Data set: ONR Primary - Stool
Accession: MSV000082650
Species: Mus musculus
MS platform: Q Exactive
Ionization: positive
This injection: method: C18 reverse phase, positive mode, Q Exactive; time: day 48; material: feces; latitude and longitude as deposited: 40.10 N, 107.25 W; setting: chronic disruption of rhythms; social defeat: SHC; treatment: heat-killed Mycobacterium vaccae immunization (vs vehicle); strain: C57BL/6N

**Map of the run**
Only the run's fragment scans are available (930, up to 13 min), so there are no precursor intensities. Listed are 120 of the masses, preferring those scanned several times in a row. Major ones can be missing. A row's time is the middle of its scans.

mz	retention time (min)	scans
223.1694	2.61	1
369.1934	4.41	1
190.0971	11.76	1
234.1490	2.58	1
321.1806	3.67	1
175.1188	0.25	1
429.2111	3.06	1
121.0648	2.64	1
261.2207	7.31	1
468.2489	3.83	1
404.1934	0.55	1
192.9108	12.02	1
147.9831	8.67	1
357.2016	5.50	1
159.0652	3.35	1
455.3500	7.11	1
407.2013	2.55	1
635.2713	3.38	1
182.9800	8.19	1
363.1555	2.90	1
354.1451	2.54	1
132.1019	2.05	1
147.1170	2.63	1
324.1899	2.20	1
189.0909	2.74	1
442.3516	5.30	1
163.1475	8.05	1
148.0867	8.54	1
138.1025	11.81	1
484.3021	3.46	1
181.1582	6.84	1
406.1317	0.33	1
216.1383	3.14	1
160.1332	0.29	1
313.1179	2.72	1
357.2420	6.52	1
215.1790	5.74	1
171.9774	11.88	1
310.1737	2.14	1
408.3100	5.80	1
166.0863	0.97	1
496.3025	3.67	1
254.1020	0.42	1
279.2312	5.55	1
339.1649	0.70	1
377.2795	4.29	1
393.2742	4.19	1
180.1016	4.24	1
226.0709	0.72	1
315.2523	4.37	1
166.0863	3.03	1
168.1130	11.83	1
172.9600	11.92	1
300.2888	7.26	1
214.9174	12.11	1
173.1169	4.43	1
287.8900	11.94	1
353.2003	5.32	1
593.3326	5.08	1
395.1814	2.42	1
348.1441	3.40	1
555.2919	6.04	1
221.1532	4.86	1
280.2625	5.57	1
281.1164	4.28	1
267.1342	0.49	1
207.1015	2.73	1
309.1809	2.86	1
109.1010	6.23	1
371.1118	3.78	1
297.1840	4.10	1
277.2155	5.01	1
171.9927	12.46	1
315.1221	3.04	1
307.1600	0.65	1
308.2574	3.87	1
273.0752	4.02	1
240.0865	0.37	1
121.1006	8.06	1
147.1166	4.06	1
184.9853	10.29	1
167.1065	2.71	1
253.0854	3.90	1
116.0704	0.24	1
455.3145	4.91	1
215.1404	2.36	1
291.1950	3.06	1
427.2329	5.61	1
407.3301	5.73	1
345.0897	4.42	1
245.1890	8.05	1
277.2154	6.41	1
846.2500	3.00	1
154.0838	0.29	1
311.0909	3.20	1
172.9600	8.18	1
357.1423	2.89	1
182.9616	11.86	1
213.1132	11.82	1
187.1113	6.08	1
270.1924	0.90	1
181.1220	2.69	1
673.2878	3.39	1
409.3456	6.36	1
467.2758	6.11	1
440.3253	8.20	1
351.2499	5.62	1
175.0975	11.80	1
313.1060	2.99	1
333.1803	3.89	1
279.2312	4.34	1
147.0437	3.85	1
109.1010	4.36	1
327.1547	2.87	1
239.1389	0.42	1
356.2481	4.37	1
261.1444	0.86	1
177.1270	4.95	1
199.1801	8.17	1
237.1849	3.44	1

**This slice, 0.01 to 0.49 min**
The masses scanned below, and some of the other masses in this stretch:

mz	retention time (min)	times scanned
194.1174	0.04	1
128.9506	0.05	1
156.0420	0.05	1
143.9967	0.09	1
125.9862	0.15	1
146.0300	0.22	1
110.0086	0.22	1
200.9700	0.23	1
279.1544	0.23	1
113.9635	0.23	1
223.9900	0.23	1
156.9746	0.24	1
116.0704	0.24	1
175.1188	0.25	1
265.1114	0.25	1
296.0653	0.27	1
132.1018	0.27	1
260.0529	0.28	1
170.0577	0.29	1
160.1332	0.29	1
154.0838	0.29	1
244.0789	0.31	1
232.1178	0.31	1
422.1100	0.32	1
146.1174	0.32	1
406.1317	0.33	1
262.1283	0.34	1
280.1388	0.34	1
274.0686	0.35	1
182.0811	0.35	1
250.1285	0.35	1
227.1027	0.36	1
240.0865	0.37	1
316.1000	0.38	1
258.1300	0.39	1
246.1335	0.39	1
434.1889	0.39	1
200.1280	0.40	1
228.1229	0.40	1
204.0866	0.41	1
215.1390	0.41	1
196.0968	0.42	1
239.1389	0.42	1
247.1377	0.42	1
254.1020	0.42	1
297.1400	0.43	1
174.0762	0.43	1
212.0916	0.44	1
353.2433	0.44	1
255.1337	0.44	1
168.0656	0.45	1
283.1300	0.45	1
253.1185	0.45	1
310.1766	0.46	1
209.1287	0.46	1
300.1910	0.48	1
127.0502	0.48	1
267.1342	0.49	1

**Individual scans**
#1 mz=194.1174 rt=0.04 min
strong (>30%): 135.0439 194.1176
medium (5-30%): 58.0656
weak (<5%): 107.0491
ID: [M]+ of C11H16NO2; best candidate, uncertain: (4-carboxyphenyl)methyl-trimethylazanium, C[N+](C)(C)Cc1ccc(C(=O)O)cc1.
Peak assignments: 194.1176 = C11H16NO2+ precursor | 135.0439 = C8H7O2+ (loss of C3H9N) | 107.0491 = C7H7O+ (loss of C4H9NO) | 58.0656 = C3H8N+
Candidates for C11H16NO2 [M]+, with the chance of each: (4-carboxyphenyl)methyl-trimethylazanium, C[N+](C)(C)Cc1ccc(C(=O)O)cc1, p=58% | (3-carboxyphenyl)methyl-trimethylazanium, C[N+](C)(C)Cc1cccc(C(=O)O)c1, p=6% | none of these, p=36%

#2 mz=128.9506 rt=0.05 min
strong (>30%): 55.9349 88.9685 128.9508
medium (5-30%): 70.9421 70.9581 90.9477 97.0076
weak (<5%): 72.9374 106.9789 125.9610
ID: Likely inorganic or metal-containing ion.

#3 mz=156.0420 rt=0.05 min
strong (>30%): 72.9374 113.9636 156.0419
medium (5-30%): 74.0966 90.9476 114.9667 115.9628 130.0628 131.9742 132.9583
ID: Likely inorganic or metal-containing ion. This scan alone may not settle the call.

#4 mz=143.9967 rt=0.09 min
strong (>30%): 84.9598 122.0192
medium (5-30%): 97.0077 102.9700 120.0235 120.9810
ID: Likely inorganic or metal-containing ion. This scan alone may not settle the call.

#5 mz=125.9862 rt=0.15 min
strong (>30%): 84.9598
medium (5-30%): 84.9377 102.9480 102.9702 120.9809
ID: Likely inorganic or metal-containing ion.

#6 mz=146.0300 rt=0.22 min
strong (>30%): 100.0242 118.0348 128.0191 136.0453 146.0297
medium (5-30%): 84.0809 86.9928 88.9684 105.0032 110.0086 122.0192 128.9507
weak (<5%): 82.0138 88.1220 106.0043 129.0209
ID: Reads as magnesium adduct ion (MgC3H8NO4+).

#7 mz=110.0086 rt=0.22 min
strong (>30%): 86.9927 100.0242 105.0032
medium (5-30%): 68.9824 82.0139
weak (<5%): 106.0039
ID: Reads as magnesium adduct ion (MgC3H4NO2+).

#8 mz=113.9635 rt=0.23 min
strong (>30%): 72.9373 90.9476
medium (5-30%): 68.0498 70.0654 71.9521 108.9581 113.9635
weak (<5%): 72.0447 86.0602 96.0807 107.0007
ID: Reads as iron adduct ion (FeC2H4NO+).

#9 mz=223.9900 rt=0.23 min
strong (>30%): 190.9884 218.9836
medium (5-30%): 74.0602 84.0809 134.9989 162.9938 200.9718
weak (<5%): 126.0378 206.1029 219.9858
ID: Likely metal adduct ion.

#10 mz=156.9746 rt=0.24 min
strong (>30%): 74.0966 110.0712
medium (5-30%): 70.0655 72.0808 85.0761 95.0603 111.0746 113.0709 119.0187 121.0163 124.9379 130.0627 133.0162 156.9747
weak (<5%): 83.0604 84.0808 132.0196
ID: No confident formula. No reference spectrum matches.

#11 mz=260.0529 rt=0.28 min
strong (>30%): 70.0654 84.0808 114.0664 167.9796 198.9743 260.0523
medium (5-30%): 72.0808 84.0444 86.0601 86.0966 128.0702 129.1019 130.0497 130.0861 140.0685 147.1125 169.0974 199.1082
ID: Fragments with one fitting formula: 130.0497 C5H8NO3+, 86.0601 C4H8NO+, 84.0444 C4H6NO+, 72.0808 C4H10N+, 70.0654 C4H8N+. Often a marker: 84.0444 (glutamate or glutamine fragment), 70.0654 (proline immonium); isomers are possible. No confident formula. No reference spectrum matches.

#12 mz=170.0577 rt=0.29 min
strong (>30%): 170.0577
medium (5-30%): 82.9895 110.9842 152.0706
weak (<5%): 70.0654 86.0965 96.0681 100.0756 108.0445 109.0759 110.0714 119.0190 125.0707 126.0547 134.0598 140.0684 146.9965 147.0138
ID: Ion formula probably C6H13KNO2+. Another ion of the same compound would help confirm this.

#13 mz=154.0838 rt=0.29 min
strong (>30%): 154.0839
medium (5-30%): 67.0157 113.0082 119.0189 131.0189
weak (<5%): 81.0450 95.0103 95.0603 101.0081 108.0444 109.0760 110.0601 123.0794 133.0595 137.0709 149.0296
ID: Ion C6H13NNaO2+, likely [M+Na]+ of C6H13NO2; structure open.

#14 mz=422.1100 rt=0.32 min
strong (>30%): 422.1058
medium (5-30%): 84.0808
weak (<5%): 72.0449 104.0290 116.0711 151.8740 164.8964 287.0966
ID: Fragments with one fitting formula: 116.0711 C5H10NO2+, 84.0808 C5H10N+, 72.0449 C3H6NO+. Often a marker: 84.0808 (lysine or pipecolate immonium); isomers are possible. No confident formula. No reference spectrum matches.

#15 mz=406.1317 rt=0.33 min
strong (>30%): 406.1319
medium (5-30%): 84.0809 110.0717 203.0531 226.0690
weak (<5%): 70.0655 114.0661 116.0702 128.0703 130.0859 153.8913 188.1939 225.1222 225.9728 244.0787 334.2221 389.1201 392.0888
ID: Ion formula probably C14H25NNaO11+.
Peak assignments: 406.1319 = C14H25NNaO11+ precursor | 244.0787 = C8H15NNaO6+ | 226.0690 = C8H13NNaO5+ | 203.0531 = C6H12NaO6+ | 130.0859 = C6H12NO2+ | 128.0703 = C6H10NO2+ | 116.0702 = C5H10NO2+ | 84.0809 = C5H10N+ | 70.0655 = C4H8N+
Candidates for C14H25NO11 [M+Na]+, with the chance of each: GlcNAcbeta1-3Galbeta, CC(=O)NC1C(OC2C(O)C(O)OC(CO)C2O)OC(CO)C(O)C1O, p=10% | Glycan Lacto-N-biose, CC(=O)NC1C(O)OC(CO)C(O)C1OC1OC(CO)C(O)C(O)C1O, p=9% | beta-GalNAc-(1->4)-Gal, CC(=O)NC1C(OC2C(CO)OC(O)C(O)C2O)OC(CO)C(O)C1O, p=5% | Gal.beta.1-4GlcNAc, CC(=O)NC1C(O)OC(CO)C(OC2OC(CO)C(O)C(O)C2O)C1O, p=5% | beta-Galp-(1->6)-GlcNAcp, CC(=O)NC1C(O)OC(COC2OC(CO)C(O)C(O)C2O)C(O)C1O, p=3% | none of these, p=68%

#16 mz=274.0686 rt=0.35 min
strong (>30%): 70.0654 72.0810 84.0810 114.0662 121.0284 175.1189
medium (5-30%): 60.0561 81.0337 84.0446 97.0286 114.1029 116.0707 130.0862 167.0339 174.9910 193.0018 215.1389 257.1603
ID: Ion formula probably C12H13NNaO5+. Another ion of the same compound would help confirm this.
Peak assignments: 167.0339 = C8H7O4+ | 121.0284 = C7H5O2+ | 97.0286 = C5H5O2+ | 84.0810 = C5H10N+ | 84.0446 = C4H6NO+ | 81.0337 = C5H5O+ | 72.0810 = C4H10N+ | 70.0654 = C4H8N+

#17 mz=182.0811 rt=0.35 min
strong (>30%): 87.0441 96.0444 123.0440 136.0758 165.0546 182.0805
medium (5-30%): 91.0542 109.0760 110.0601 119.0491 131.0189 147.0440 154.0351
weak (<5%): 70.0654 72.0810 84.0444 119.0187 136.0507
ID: Likely Tyrosine, NC(Cc1ccc(O)cc1)C(=O)O (C9H11NO3, [M+H]+). Likely class: Carboxylic acids and derivatives.
Peak assignments: 182.0805 = C9H12NO3+ precursor | 165.0546 = C9H9O3+ (loss of NH3) | 147.0440 = C9H7O2+ (loss of H2O + NH3) | 136.0758 = C8H10NO+ tyrosine immonium | 123.0440 = C7H7O2+ (loss of C2H5NO) | 119.0491 = C8H7O+ (loss of CH5NO2) | 110.0601 = C6H8NO+ (loss of C3H4O2) | 96.0444 = C5H6NO+ (loss of C4H6O2) | 91.0542 = C7H7+ benzyl/tropylium | 87.0441 = C4H7O2+ (loss of C5H5NO) | 84.0444 = C4H6NO+ (loss of C5H6O2) | 70.0654 = C4H8N+
Candidates for C9H11NO3 [M+H]+, with the chance of each: Tyrosine, NC(Cc1ccc(O)cc1)C(=O)O, p=89% | none of these, p=11%

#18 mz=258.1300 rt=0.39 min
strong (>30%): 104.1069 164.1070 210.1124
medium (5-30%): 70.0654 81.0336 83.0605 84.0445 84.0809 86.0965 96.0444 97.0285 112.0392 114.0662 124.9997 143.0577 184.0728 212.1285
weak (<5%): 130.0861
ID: Fragments with one fitting formula: 104.1069 C5H14NO+, 86.0965 C5H12N+, 84.0809 C5H10N+, 70.0654 C4H8N+. Often a marker: 104.1069 (choline); isomers are possible. No confident formula. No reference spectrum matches.

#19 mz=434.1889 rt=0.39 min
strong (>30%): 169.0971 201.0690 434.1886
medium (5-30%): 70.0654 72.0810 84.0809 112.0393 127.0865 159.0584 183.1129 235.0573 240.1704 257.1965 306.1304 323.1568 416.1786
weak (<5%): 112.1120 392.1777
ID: Ion C17H32N5O4S2+, likely [M+H]+ of C17H31N5O4S2; structure open.
Peak assignments: 434.1886 = C17H32N5O4S2+ precursor | 416.1786 = C17H30N5O3S2+ (loss of H2O) | 392.1777 = C15H30N5O3S2+ (loss of C2H2O) | 323.1568 = C12H27N4O2S2+ | 306.1304 = C12H24N3O2S2+ | 257.1965 = C12H25N4O2+ | 240.1704 = C12H22N3O2+ | 183.1129 = C9H15N2O2+ | 169.0971 = C8H13N2O2+ | 159.0584 = C6H11N2OS+ | 127.0865 = C6H11N2O+ | 112.1120 = C7H14N+ | 112.0393 = C5H6NO2+ | 84.0809 = C5H10N+ | 72.0810 = C4H10N+ | 70.0654 = C4H8N+

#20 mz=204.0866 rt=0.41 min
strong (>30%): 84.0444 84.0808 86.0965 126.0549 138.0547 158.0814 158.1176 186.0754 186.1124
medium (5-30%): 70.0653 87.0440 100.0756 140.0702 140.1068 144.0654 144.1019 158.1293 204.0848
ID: Ion C8H14NO5+, likely [M+H]+ of C8H13NO5; structure open.
Peak assignments: 204.0848 = C8H14NO5+ precursor | 186.0754 = C8H12NO4+ (loss of H2O) | 158.0814 = C7H12NO3+ (loss of CH2O2) | 144.0654 = C6H10NO3+ (loss of C2H4O2) | 140.0702 = C7H10NO2+ (loss of CH2O2 + H2O) | 138.0547 = C7H8NO2+ | 126.0549 = C6H8NO2+ (loss of C2H6O3) | 100.0756 = C5H10NO+ | 87.0440 = C4H7O2+ | 86.0965 = C5H12N+ | 84.0808 = C5H10N+ | 84.0444 = C4H6NO+ | 70.0653 = C4H8N+
Candidates for C8H13NO5 [M+H]+, with the chance of each: N2-Acetyl-aminoadipate, CC(=O)NC(CCCC(=O)O)C(=O)O, p=10% | 2-(propanoylamino)pentanedioic acid, CCC(=O)NC(CCC(=O)O)C(=O)O, p=3% | none of these, p=87%

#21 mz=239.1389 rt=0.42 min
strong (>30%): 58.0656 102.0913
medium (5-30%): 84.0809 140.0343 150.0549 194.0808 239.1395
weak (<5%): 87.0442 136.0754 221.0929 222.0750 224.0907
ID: Ion C12H19N2O3+, likely [M+H]+ of C12H18N2O3; structure open. This scan alone may not settle the call.
Peak assignments: 239.1395 = C12H19N2O3+ precursor | 194.0808 = C10H12NO3+ (loss of C2H7N) | 150.0549 = C8H8NO2+ (loss of C4H11NO) | 140.0343 = C6H6NO3+ (loss of C6H13N) | 136.0754 = C8H10NO+ | 102.0913 = C5H12NO+ | 87.0442 = C4H7O2+ | 84.0809 = C5H10N+ | 58.0656 = C3H8N+

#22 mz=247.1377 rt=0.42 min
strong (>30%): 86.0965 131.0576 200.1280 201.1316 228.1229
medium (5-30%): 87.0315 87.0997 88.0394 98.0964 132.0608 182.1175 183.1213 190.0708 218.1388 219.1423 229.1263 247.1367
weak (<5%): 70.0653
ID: Losses from the precursor: H2O to 229.1263, CH2O2 + H2O to 183.1213. No confident formula. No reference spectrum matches.

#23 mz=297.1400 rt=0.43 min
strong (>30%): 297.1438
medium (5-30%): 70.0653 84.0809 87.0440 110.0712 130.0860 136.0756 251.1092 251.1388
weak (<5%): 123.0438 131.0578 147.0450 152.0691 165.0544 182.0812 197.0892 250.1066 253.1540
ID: Fragments with one fitting formula: 87.0440 C4H7O2+, 84.0809 C5H10N+, 70.0653 C4H8N+. Often a marker: 84.0809 (lysine or pipecolate immonium), 70.0653 (proline immonium); isomers are possible. No confident formula. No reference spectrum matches.

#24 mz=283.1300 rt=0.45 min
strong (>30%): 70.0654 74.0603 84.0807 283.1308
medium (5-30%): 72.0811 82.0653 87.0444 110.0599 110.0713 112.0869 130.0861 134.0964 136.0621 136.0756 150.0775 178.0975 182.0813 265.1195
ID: Losses from the precursor: H2O to 265.1195. Fragments with one fitting formula: 136.0756 C8H10NO+, 134.0964 C9H12N+, 130.0861 C6H12NO2+, 112.0869 C5H10N3+, 110.0713 C5H8N3+, 110.0599 C6H8NO+, 87.0444 C4H7O2+, 84.0807 C5H10N+, 82.0653 C5H8N+, 74.0603 C3H8NO+, 72.0811 C4H10N+, 70.0654 C4H8N+. Often a marker: 136.0756 (tyrosine immonium), 84.0807 (lysine or pipecolate immonium), 70.0654 (proline immonium); isomers are possible. Candidate ion formulas, none certain: C14H15N6O+, score 0.32. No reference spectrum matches.

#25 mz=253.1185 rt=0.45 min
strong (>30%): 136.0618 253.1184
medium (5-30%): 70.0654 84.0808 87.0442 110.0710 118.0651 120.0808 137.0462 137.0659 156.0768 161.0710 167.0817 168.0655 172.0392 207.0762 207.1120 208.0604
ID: Ion C12H17N2O4+, likely [M+H]+ of C12H16N2O4; structure open.
Peak assignments: 253.1184 = C12H17N2O4+ precursor | 208.0604 = C10H10NO4+ (loss of C2H7N) | 207.1120 = C11H15N2O2+ (loss of CH2O2) | 207.0762 = C10H11N2O3+ (loss of C2H6O) | 172.0392 = C10H6NO2+ | 168.0655 = C8H10NO3+ (loss of C4H7NO) | 167.0817 = C8H11N2O2+ (loss of C4H6O2) | 161.0710 = C9H9N2O+ (loss of C3H8O3) | 137.0462 = C7H7NO2+• | 120.0808 = C8H10N+ | 118.0651 = C8H8N+ | 87.0442 = C4H7O2+ | 84.0808 = C5H10N+ | 70.0654 = C4H8N+

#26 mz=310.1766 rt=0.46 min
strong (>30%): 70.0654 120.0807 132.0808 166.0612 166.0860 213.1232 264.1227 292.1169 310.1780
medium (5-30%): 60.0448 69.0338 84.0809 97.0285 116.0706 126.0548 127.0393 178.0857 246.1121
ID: Tentatively Pro-Pro-Pro, O=C(O)C1CCCN1C(=O)C1CCCN1C(=O)C1CCCN1 or a related isomer (C15H23N3O4, [M+H]+).
Peak assignments: 310.1780 = C15H24N3O4+ precursor | 264.1227 = C14H18NO4+ (loss of CH6N2) | 246.1121 = C14H16NO3+ | 213.1232 = C10H17N2O3+ (loss of C5H7NO) | 178.0857 = C10H12NO2+ | 166.0860 = C9H12NO2+ | 166.0612 = C7H8N3O2+ | 132.0808 = C9H10N+ | 127.0393 = C6H7O3+ | 126.0548 = C6H8NO2+ | 120.0807 = C8H10N+ | 116.0706 = C5H10NO2+ | 97.0285 = C5H5O2+ | 84.0809 = C5H10N+ | 70.0654 = C4H8N+ | 69.0338 = C4H5O+ | 60.0448 = C2H6NO+

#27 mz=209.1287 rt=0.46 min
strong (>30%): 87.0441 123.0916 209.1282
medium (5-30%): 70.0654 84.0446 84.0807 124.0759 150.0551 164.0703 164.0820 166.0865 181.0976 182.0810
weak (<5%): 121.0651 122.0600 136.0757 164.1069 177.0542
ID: Ion formula probably C11H17N2O2+.
Peak assignments: 209.1282 = C11H17N2O2+ precursor | 181.0976 = C9H13N2O2+ (loss of C2H4) | 166.0865 = C9H12NO2+ (loss of C2H5N) | 164.1069 = C10H14NO+ (loss of CH3NO) | 164.0703 = C9H10NO2+ (loss of C2H7N) | 150.0551 = C8H8NO2+ (loss of C3H9N) | 136.0757 = C8H10NO+ (loss of C3H7NO) | 124.0759 = C7H10NO+ (loss of C4H7NO) | 123.0916 = C7H11N2+ (loss of C4H6O2) | 122.0600 = C7H8NO+ (loss of C4H9NO) | 121.0651 = C8H9O+ (loss of C3H8N2O) | 87.0441 = C4H7O2+ | 84.0807 = C5H10N+ | 84.0446 = C4H6NO+ | 70.0654 = C4H8N+

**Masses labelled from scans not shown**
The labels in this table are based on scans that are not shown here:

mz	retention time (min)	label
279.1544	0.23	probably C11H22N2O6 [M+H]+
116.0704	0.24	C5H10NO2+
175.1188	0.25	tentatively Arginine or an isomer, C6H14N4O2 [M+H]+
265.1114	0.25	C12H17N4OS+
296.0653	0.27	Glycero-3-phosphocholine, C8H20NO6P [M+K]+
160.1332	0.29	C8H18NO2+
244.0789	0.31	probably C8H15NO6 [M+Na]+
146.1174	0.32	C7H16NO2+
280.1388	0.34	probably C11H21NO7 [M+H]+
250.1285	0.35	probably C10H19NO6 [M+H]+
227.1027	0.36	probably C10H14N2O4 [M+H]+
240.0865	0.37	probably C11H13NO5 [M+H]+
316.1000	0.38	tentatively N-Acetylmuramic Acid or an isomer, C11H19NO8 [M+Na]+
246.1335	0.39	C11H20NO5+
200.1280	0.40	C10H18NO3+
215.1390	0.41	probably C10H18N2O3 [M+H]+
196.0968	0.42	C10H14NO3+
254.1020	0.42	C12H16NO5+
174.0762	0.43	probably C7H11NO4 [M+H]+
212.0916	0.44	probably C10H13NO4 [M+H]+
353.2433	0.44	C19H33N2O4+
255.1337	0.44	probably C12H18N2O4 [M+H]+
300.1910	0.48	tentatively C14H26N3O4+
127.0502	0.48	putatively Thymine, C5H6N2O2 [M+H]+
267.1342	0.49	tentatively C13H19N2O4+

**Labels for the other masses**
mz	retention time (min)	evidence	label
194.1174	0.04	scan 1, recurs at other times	tentatively (4-carboxyphenyl)methyl-trimethylazanium, C11H16NO2 [M]+, usually a lab contaminant (perhaps background, or a peak's tail)
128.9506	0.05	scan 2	probably an inorganic or metal-containing ion
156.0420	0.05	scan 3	probably an inorganic or metal-containing ion
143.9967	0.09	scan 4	probably an inorganic or metal-containing ion
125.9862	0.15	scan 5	probably an inorganic or metal-containing ion
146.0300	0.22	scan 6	probably a magnesium adduct ion
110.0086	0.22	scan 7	probably a magnesium adduct ion
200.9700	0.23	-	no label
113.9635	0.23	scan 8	probably an iron adduct ion
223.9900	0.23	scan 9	probably a metal adduct ion
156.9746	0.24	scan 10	no label
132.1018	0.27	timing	probably [M+H]+ of the molecule that gives 154.0838 (C6H13NO2)
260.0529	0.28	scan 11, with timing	probably [M+K]+ of the molecule that gives 244.0789 (C8H15NO6)
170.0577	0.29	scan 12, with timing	probably [M+K]+ of the molecule that gives 154.0838 (C6H13NO2)
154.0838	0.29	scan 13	probably C6H13NO2 [M+Na]+
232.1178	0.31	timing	probably [M+H-H2O]+ of the molecule that gives 250.1285 (C10H19NO6)
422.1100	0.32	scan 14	no label
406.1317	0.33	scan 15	tentatively C14H25NNaO11+
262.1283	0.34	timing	probably [M+H-H2O]+ of the molecule that gives 280.1388 (C11H21NO7)
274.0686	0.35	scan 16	tentatively C12H13NNaO5+
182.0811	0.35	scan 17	likely Tyrosine, C9H11NO3 [M+H]+
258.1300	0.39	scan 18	no label
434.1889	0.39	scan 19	probably C17H31N5O4S2 [M+H]+
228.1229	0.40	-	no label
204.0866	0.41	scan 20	probably C8H13NO5 [M+H]+
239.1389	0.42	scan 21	probably C12H18N2O3 [M+H]+
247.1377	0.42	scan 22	no label
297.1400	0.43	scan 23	no label
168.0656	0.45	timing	probably [M+H-2H2O]+ of the molecule that gives 204.0866 (C8H13NO5)
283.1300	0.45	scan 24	no label
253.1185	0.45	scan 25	probably C12H16N2O4 [M+H]+
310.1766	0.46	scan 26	tentatively Pro-Pro-Pro or an isomer, C15H23N3O4 [M+H]+
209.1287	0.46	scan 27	tentatively C11H17N2O2+

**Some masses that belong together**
- At 0.29 min, 3 masses probably come from one molecule, C6H13NO2: 154.0838 [M+Na]+, 132.1018 [M+H]+ and 170.0577 [M+K]+.
- At 0.31 min, 2 masses probably come from one molecule, C8H15NO6: 244.0789 [M+Na]+ and 260.0529 [M+K]+.
- At 0.34 min, 2 masses probably come from one molecule, C11H21NO7: 280.1388 [M+H]+ and 262.1283 [M+H-H2O]+.
- At 0.35 min, 2 masses probably come from one molecule, C10H19NO6: 250.1285 [M+H]+ and 232.1178 [M+H-H2O]+.
- At 0.41 min, 2 masses probably come from one molecule, C8H13NO5: 204.0866 [M+H]+ and 168.0656 [M+H-2H2O]+.